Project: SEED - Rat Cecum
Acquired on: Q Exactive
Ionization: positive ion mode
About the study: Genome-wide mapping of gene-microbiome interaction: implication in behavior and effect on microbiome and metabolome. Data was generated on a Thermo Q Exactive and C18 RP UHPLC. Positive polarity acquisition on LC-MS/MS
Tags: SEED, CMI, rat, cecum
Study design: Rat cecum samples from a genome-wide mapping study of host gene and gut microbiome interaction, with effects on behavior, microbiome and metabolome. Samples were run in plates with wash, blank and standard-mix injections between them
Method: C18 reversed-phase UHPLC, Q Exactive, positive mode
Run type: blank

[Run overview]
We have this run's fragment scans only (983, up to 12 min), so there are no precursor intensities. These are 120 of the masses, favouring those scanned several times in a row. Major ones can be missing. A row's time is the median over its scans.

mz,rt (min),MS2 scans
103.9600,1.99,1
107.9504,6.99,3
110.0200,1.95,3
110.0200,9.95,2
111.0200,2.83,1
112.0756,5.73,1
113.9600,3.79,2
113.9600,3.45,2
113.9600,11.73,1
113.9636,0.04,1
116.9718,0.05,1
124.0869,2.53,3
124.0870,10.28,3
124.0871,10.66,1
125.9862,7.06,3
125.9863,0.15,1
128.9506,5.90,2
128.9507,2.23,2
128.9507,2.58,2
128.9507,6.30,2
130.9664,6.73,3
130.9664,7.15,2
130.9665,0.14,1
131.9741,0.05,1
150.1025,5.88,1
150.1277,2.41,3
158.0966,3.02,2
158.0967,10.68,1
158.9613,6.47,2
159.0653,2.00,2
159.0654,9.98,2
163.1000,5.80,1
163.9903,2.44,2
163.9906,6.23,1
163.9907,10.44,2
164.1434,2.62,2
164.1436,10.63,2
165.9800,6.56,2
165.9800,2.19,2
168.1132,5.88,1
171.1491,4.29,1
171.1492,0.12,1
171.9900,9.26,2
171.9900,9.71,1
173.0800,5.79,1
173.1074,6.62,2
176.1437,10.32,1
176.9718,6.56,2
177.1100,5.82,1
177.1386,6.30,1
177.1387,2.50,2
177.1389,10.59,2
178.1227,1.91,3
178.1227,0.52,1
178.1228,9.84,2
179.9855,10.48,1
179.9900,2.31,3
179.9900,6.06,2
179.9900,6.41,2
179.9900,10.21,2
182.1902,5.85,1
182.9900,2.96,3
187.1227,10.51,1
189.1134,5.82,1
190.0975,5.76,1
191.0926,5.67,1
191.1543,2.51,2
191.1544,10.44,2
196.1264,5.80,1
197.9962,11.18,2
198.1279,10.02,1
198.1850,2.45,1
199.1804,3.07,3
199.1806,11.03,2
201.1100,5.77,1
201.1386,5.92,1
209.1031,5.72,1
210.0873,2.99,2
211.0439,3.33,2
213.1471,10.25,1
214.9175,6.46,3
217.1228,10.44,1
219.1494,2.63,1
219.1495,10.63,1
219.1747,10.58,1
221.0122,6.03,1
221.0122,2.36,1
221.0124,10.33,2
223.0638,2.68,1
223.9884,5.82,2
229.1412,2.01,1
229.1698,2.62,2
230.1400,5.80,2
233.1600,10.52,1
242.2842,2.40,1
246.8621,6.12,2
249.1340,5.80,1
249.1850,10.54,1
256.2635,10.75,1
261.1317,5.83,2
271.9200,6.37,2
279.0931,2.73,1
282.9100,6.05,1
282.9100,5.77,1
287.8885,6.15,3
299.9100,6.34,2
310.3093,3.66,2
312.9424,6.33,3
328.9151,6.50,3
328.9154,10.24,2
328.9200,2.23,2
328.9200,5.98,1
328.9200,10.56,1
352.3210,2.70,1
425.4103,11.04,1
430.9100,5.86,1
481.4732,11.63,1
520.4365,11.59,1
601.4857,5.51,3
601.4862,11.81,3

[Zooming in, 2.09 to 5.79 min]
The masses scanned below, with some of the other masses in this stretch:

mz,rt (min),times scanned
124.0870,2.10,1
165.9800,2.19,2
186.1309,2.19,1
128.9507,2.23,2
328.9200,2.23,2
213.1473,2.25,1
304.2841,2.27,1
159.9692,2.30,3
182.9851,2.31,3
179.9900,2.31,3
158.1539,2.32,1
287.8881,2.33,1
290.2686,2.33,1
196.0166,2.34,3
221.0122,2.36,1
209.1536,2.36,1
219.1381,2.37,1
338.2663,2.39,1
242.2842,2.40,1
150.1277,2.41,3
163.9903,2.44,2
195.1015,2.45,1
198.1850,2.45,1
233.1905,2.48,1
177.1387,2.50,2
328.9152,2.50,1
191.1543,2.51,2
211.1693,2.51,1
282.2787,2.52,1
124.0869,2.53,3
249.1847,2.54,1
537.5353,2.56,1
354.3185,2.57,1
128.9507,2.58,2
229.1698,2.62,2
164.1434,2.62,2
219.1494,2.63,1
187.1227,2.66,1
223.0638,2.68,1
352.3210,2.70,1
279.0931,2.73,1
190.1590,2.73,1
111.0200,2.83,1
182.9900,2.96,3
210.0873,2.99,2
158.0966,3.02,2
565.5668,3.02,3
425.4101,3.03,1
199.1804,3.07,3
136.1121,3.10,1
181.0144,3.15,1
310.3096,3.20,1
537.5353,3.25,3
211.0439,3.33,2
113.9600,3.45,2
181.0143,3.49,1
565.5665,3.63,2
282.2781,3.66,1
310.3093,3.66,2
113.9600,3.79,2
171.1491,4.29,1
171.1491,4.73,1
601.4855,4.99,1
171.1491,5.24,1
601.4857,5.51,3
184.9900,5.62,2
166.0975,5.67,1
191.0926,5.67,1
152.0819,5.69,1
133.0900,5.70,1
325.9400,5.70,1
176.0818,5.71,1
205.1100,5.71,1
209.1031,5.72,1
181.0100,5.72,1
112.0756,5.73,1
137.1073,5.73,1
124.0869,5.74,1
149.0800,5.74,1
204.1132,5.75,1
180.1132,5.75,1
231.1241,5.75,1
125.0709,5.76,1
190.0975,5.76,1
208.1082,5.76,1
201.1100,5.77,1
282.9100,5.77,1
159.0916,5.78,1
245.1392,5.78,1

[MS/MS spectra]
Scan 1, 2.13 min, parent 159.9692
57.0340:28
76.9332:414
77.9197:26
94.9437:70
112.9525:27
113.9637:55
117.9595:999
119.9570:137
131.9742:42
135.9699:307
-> Likely inorganic or metal-containing ion. (p = 0.80)

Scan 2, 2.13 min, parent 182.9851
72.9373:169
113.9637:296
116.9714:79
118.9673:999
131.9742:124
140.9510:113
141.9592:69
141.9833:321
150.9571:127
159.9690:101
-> Likely inorganic or metal-containing ion. (p = 0.80)

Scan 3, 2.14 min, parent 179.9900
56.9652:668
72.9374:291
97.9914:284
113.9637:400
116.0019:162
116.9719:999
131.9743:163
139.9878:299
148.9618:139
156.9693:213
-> Likely inorganic or metal-containing ion. (p = 0.80)

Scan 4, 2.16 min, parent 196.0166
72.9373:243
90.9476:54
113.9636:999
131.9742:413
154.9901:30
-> Likely inorganic or metal-containing ion. (p = 0.80)

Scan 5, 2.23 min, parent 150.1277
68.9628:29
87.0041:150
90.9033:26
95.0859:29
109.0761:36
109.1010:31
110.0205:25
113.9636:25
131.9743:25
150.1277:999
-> Tentative composition C10H16N+.

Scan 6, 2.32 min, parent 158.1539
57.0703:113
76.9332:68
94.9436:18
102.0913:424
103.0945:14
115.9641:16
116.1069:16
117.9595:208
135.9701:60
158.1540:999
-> C9H20NO+; most likely C9H19NO as [M+H]+. No structure assigned. (p = 0.91).
Assigned peaks: m/z 57.0703 C4H9+ | m/z 102.0913 C5H12NO+ | m/z 158.1540 precursor

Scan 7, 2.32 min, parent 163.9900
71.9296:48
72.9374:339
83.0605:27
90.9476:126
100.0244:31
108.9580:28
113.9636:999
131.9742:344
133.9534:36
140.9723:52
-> Likely inorganic or metal-containing ion. (p = 0.80)

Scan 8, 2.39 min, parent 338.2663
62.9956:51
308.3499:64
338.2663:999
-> Ion formula C18H37NNaO3+; adduct and structure open. This ion alone may not settle the call.

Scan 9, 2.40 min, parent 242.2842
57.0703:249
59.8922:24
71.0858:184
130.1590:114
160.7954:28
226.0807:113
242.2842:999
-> Ion formula C16H36N+; adduct and structure open. (p = 1.00). Likely class: Organonitrogen compounds.
Assigned peaks: m/z 57.0703 C4H9+ | m/z 71.0858 C5H11+ | m/z 130.1590 C8H20N+ | m/z 242.2842 precursor

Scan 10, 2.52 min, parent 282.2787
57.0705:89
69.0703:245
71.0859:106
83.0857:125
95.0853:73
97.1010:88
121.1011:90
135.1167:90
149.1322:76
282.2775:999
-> Ion formula C18H36NO+; adduct and structure open. (p = 1.00). Likely class: Fatty Acyls.
Assigned peaks: m/z 57.0705 C4H9+ | m/z 69.0703 C5H9+ | m/z 71.0859 C5H11+ | m/z 83.0857 C6H11+ | m/z 95.0853 C7H11+ | m/z 97.1010 C7H13+ | m/z 121.1011 C9H13+ | m/z 135.1167 C10H15+ | m/z 149.1322 C11H17+ | m/z 282.2775 precursor

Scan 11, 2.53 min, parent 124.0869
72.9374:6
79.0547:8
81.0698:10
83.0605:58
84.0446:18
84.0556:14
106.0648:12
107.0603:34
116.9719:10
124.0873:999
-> Ion formula C6H10N3+; adduct and structure open. (p = 1.00). Likely class: Diazines.
Assigned peaks: m/z 83.0605 C4H7N2+ | m/z 84.0556 C3H6N3+ | m/z 107.0603 C6H7N2+ | m/z 124.0873 precursor

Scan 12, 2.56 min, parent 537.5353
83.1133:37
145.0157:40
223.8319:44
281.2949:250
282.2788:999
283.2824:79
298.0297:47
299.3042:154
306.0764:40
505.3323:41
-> C34H69N2O2+; most likely C34H68N2O2 as [M+H]+. No structure assigned. (p = 0.98). Likely class: Fatty Acyls.
Assigned peaks: m/z 281.2949 C18H37N2+ | m/z 282.2788 C18H36NO+ | m/z 299.3042 C18H39N2O+
Possible structures for C34H68N2O2 [M+H]+ (probability): 0.57 N-[2-(hexadecanoylamino)ethyl]hexadecanamide, CCCCCCCCCCCCCCCC(=O)NCCNC(=O)CCCCCCCCCCCCCCC | 0.43 other

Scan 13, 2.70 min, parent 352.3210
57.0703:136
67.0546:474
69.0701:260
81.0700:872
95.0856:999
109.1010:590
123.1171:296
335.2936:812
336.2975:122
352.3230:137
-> C22H42NO2+; most likely C22H38O2 as [M+NH4]+. No structure assigned. (p = 0.90). Likely class: Fatty Acyls.
Assigned peaks: m/z 57.0703 C4H9+ | m/z 67.0546 C5H7+ | m/z 69.0701 C5H9+ | m/z 81.0700 C6H9+ | m/z 95.0856 C7H11+ | m/z 109.1010 C8H13+ | m/z 123.1171 C9H15+ | m/z 335.2936 C22H39O2+ | m/z 352.3230 precursor

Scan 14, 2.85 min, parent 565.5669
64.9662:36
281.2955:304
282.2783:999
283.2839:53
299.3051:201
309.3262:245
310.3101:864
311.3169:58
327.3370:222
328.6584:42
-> C36H73N2O2+; most likely C36H72N2O2 as [M+H]+. No structure assigned. (p = 0.99). Likely class: Fatty Acyls.
Assigned peaks: m/z 281.2955 C18H37N2+ | m/z 282.2783 C18H36NO+ | m/z 299.3051 C18H39N2O+ | m/z 309.3262 C20H41N2+ | m/z 310.3101 C20H40NO+ | m/z 327.3370 C20H43N2O+
Possible structures for C36H72N2O2 [M+H]+ (probability): 0.56 N-[2-(hexadecanoylamino)ethyl]octadecanamide, CCCCCCCCCCCCCCCCCC(=O)NCCNC(=O)CCCCCCCCCCCCCCC | 0.44 other

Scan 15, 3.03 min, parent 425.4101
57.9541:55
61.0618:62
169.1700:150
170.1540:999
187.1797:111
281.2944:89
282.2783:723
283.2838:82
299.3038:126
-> C26H53N2O2+; most likely C26H52N2O2 as [M+H]+. No structure assigned. (p = 0.99).
Assigned peaks: m/z 169.1700 C10H21N2+ | m/z 170.1540 C10H20NO+ | m/z 187.1797 C10H23N2O+ | m/z 281.2944 C18H37N2+ | m/z 282.2783 C18H36NO+
Possible structures for C26H52N2O2 [M+H]+ (probability): 0.20 CCCCCCCCCCCCCCCC(=O)NCCNC(=O)CCCCCCC (in silico) | 0.80 other

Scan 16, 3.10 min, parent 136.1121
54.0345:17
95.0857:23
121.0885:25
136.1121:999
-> Ion formula C9H14N+; adduct and structure open. (p = 1.00).
Assigned peaks: m/z 54.0345 C3H4N+ | m/z 95.0857 C7H11+ | m/z 121.0885 C8H11N+• | m/z 136.1121 precursor

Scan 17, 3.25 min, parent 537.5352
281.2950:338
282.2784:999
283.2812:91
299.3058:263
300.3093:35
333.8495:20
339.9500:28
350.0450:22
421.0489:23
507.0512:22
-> C34H69N2O2+; most likely C34H68N2O2 as [M+H]+. No structure assigned. (p = 1.00). Likely class: Fatty Acyls.
Assigned peaks: m/z 281.2950 C18H37N2+ | m/z 282.2784 C18H36NO+ | m/z 299.3058 C18H39N2O+
Possible structures for C34H68N2O2 [M+H]+ (probability): 0.58 N-[2-(hexadecanoylamino)ethyl]hexadecanamide, CCCCCCCCCCCCCCCC(=O)NCCNC(=O)CCCCCCCCCCCCCCC | 0.42 other

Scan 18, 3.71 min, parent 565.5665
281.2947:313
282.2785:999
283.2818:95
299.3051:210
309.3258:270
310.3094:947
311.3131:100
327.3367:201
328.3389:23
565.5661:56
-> C36H73N2O2+; most likely C36H72N2O2 as [M+H]+. No structure assigned. (p = 0.99). Likely class: Fatty Acyls.
Assigned peaks: m/z 281.2947 C18H37N2+ | m/z 282.2785 C18H36NO+ | m/z 299.3051 C18H39N2O+ | m/z 309.3258 C20H41N2+ | m/z 310.3094 C20H40NO+ | m/z 327.3367 C20H43N2O+ | m/z 565.5661 precursor
Possible structures for C36H72N2O2 [M+H]+ (probability): 0.56 N-[2-(hexadecanoylamino)ethyl]octadecanamide, CCCCCCCCCCCCCCCCCC(=O)NCCNC(=O)CCCCCCCCCCCCCCC | 0.44 other

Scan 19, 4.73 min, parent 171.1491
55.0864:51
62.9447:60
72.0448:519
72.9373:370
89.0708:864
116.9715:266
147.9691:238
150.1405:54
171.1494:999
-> C9H19N2O+; most likely C9H18N2O as [M+H]+. No structure assigned. (p = 0.96).
Assigned peaks: m/z 72.0448 C3H6NO+ | m/z 89.0708 C3H9N2O+ | m/z 171.1494 precursor
Possible structures for C9H18N2O [M+H]+ (probability): 0.45 3-Cyclohexyl-1,1-dimethylurea, CN(C)C(=O)NC1CCCCC1 | 0.55 other

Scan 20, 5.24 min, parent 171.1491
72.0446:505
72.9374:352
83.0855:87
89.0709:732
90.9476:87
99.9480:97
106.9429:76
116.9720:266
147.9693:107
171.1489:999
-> C9H19N2O+; most likely C9H18N2O as [M+H]+. No structure assigned. (p = 0.95).
Assigned peaks: m/z 72.0446 C3H6NO+ | m/z 83.0855 C6H11+ | m/z 89.0709 C3H9N2O+ | m/z 171.1489 precursor
Possible structures for C9H18N2O [M+H]+ (probability): 0.45 3-Cyclohexyl-1,1-dimethylurea, CN(C)C(=O)NC1CCCCC1 | 0.55 other

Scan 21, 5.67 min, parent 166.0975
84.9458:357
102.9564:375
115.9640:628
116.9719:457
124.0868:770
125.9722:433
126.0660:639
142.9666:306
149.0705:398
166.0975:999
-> Ion formula C8H12N3O+; adduct and structure open. This scan alone may not settle the call.

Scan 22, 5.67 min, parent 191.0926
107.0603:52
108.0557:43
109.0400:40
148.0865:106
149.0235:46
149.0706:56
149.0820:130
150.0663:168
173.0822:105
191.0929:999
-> Ion formula C9H11N4O+; adduct and structure open. (p = 1.00).
Assigned peaks: m/z 107.0603 C6H7N2+ | m/z 108.0557 C5H6N3+ | m/z 109.0400 C5H5N2O+ | m/z 148.0865 C8H10N3+ | m/z 149.0706 C8H9N2O+ | m/z 149.0820 C7H9N4+ | m/z 150.0663 C7H8N3O+ | m/z 173.0822 C9H9N4+ | m/z 191.0929 precursor

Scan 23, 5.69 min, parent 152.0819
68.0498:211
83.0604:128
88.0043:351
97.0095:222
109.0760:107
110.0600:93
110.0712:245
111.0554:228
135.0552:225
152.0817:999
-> Ion formula C7H10N3O+; adduct and structure open. (p = 0.98).
Assigned peaks: m/z 68.0498 C4H6N+ | m/z 83.0604 C4H7N2+ | m/z 109.0760 C6H9N2+ | m/z 110.0600 C6H8NO+ | m/z 110.0712 C5H8N3+ | m/z 111.0554 C5H7N2O+ | m/z 135.0552 C7H7N2O+ | m/z 152.0817 precursor

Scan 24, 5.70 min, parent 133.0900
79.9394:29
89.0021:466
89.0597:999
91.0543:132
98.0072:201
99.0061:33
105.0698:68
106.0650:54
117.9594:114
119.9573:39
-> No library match. No confident formula.

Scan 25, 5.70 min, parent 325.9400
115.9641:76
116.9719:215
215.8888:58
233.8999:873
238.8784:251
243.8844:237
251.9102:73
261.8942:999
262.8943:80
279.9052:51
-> Likely inorganic or metal-containing ion. (p = 0.80)

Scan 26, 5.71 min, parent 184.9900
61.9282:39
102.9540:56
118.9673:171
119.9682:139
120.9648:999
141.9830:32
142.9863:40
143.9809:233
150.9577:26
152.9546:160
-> Likely inorganic or metal-containing ion. (p = 0.80)

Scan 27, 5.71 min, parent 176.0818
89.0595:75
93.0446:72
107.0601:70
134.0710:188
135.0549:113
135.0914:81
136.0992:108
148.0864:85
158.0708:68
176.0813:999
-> Ion formula C9H10N3O+; adduct and structure open. (p = 0.99).
Assigned peaks: m/z 93.0446 C5H5N2+ | m/z 107.0601 C6H7N2+ | m/z 134.0710 C7H8N3+ | m/z 135.0549 C7H7N2O+ | m/z 148.0864 C8H10N3+ | m/z 158.0708 C9H8N3+ | m/z 176.0813 precursor

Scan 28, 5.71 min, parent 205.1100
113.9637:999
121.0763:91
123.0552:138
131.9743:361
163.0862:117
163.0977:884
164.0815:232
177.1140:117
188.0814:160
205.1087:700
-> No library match. No confident formula. Losses from the precursor: CO to 177.1140.

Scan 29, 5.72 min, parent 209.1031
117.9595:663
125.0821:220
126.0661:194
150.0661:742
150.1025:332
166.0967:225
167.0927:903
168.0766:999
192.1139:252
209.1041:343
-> Ion formula C9H13N4O2+; adduct and structure open. (p = 0.99).
Assigned peaks: m/z 125.0821 C5H9N4+ | m/z 126.0661 C5H8N3O+ | m/z 150.0661 C7H8N3O+ | m/z 150.1025 C8H12N3+ | m/z 166.0967 C8H12N3O+ | m/z 167.0927 C7H11N4O+ | m/z 168.0766 C7H10N3O2+ | m/z 209.1041 precursor

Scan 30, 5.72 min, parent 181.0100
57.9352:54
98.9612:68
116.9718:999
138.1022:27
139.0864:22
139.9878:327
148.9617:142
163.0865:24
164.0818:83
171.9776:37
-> Likely inorganic or metal-containing ion. (p = 0.80)

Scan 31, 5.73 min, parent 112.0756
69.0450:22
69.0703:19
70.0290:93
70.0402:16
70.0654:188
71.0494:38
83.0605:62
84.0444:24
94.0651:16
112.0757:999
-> C6H10NO+; most likely C6H9NO as [M+H]+. No structure assigned. (p = 0.96).
Assigned peaks: m/z 69.0703 C5H9+ | m/z 70.0290 C3H4NO+ | m/z 70.0654 C4H8N+ | m/z 71.0494 C4H7O+ | m/z 84.0444 C4H6NO+ | m/z 94.0651 C6H8N+ | m/z 112.0757 precursor
Possible structures for C6H9NO [M+H]+ (probability): 0.08 N-Vinyl-2-pyrrolidone, C=CN1CCCC1=O | 0.05 2-methyl-3,5-dihydro-2H-pyridin-4-one, CC1CC(=O)CC=N1 | 0.04 Cc1nc(C)c(C)o1 | 0.03 4-[(E)-prop-1-enyl]azetidin-2-one, CC=CC1CC(=O)N1 | 0.80 other

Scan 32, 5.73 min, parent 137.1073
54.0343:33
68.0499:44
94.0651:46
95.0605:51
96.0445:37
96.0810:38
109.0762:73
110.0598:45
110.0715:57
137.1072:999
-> Ion formula C8H13N2+; adduct and structure open. (p = 0.99).
Assigned peaks: m/z 54.0343 C3H4N+ | m/z 68.0499 C4H6N+ | m/z 94.0651 C6H8N+ | m/z 95.0605 C5H7N2+ | m/z 96.0810 C6H10N+ | m/z 109.0762 C6H9N2+ | m/z 137.1072 precursor

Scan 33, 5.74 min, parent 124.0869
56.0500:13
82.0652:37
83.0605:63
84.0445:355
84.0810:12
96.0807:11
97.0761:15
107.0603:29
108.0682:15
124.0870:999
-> C6H10N3+; most likely C6H9N3 as [M+H]+. No structure assigned.

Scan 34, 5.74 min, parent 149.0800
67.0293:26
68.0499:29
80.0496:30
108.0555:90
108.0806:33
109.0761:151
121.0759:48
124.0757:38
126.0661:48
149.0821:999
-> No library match. No confident formula.

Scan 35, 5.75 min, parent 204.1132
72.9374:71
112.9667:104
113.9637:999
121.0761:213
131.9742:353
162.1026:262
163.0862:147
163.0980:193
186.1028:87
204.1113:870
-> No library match. No confident formula. Losses from the precursor: C2H2O to 162.1026.

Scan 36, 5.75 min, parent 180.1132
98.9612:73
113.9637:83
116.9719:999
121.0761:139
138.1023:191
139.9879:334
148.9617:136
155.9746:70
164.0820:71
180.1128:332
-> Tentative composition C9H14N3O+. This scan alone may not settle the call. Some main peaks are unassigned, so the spectrum may be mixed.

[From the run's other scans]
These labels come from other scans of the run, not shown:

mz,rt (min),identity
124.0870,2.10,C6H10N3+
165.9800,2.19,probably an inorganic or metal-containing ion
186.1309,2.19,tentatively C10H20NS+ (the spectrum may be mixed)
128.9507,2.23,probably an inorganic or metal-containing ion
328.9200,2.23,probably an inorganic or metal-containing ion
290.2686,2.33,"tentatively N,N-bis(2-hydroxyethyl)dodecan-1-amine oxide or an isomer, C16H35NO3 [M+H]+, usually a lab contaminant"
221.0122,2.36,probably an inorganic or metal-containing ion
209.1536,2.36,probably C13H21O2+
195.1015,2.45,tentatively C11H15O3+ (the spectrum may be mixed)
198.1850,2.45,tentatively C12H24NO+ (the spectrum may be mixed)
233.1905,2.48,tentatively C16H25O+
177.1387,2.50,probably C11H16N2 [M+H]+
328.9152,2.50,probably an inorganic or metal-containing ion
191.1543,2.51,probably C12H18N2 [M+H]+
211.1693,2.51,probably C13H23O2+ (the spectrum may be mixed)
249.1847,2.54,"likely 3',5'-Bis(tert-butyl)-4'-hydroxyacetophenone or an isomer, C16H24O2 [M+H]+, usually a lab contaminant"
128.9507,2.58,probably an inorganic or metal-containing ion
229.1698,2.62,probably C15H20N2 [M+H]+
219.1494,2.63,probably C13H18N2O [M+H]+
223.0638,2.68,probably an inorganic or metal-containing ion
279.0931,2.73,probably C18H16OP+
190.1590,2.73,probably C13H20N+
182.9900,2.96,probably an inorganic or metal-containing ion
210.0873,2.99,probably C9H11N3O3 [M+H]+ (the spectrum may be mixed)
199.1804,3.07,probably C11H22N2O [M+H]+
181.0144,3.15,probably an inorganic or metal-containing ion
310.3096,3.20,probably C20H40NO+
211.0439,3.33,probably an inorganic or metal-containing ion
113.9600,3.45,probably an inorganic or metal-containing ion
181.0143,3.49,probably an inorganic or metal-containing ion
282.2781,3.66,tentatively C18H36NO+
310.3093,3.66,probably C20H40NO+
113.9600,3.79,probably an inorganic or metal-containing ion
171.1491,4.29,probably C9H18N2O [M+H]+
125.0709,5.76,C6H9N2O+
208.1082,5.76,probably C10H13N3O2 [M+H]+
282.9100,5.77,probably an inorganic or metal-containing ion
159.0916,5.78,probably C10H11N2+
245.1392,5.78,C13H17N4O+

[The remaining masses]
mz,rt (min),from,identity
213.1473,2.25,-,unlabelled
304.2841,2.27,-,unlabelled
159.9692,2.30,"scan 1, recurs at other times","probably an inorganic or metal-containing ion (perhaps background, or a peak's tail)"
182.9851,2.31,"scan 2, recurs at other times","probably an inorganic or metal-containing ion (perhaps background, or a peak's tail)"
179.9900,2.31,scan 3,probably an inorganic or metal-containing ion
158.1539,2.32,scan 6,probably C9H19NO [M+H]+
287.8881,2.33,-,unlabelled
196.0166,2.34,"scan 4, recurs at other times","probably an inorganic or metal-containing ion (perhaps background, or a peak's tail)"
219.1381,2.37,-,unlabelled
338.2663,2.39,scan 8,probably C18H37NNaO3+
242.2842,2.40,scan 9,C16H36N+
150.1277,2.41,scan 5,tentatively C10H16N+
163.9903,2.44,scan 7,probably an inorganic or metal-containing ion
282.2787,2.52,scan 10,C18H36NO+
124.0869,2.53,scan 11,C6H10N3+
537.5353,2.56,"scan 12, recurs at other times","probably C34H68N2O2 [M+H]+ (perhaps background, or a peak's tail)"
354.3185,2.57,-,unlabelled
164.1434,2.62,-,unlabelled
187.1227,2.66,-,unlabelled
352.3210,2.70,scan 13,probably C22H38O2 [M+NH4]+
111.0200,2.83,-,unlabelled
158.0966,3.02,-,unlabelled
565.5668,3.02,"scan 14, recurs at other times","probably C36H72N2O2 [M+H]+ (perhaps background, or a peak's tail)"
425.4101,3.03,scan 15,probably C26H52N2O2 [M+H]+
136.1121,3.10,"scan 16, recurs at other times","C9H14N+ (perhaps background, or a peak's tail)"
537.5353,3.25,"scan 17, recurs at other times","probably C34H68N2O2 [M+H]+ (perhaps background, or a peak's tail)"
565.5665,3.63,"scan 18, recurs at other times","probably C36H72N2O2 [M+H]+ (perhaps background, or a peak's tail)"
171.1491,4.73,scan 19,probably C9H18N2O [M+H]+
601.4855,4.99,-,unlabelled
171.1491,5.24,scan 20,probably C9H18N2O [M+H]+
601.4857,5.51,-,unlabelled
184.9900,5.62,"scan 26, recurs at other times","probably an inorganic or metal-containing ion (perhaps background, or a peak's tail)"
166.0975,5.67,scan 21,probably C8H12N3O+
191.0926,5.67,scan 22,C9H11N4O+
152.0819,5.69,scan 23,C7H10N3O+
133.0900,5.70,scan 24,unlabelled
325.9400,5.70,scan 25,probably an inorganic or metal-containing ion
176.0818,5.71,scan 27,C9H10N3O+
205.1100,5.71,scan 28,unlabelled
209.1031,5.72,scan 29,C9H13N4O2+
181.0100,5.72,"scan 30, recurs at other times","probably an inorganic or metal-containing ion (perhaps background, or a peak's tail)"
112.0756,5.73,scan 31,probably C6H9NO [M+H]+
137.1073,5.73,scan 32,C8H13N2+
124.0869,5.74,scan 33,probably C6H9N3 [M+H]+
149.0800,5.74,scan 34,unlabelled
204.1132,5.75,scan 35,unlabelled
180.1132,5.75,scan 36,tentatively C9H14N3O+ (the spectrum may be mixed)
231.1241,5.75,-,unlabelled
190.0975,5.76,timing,probably [M+H-H2O]+ of the molecule that gives 208.1082 (C10H13N3O2)
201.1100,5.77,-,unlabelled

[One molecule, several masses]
- At 5.76 min, 2 masses probably come from one molecule, C10H13N3O2: 208.1082 [M+H]+ and 190.0975 [M+H-H2O]+.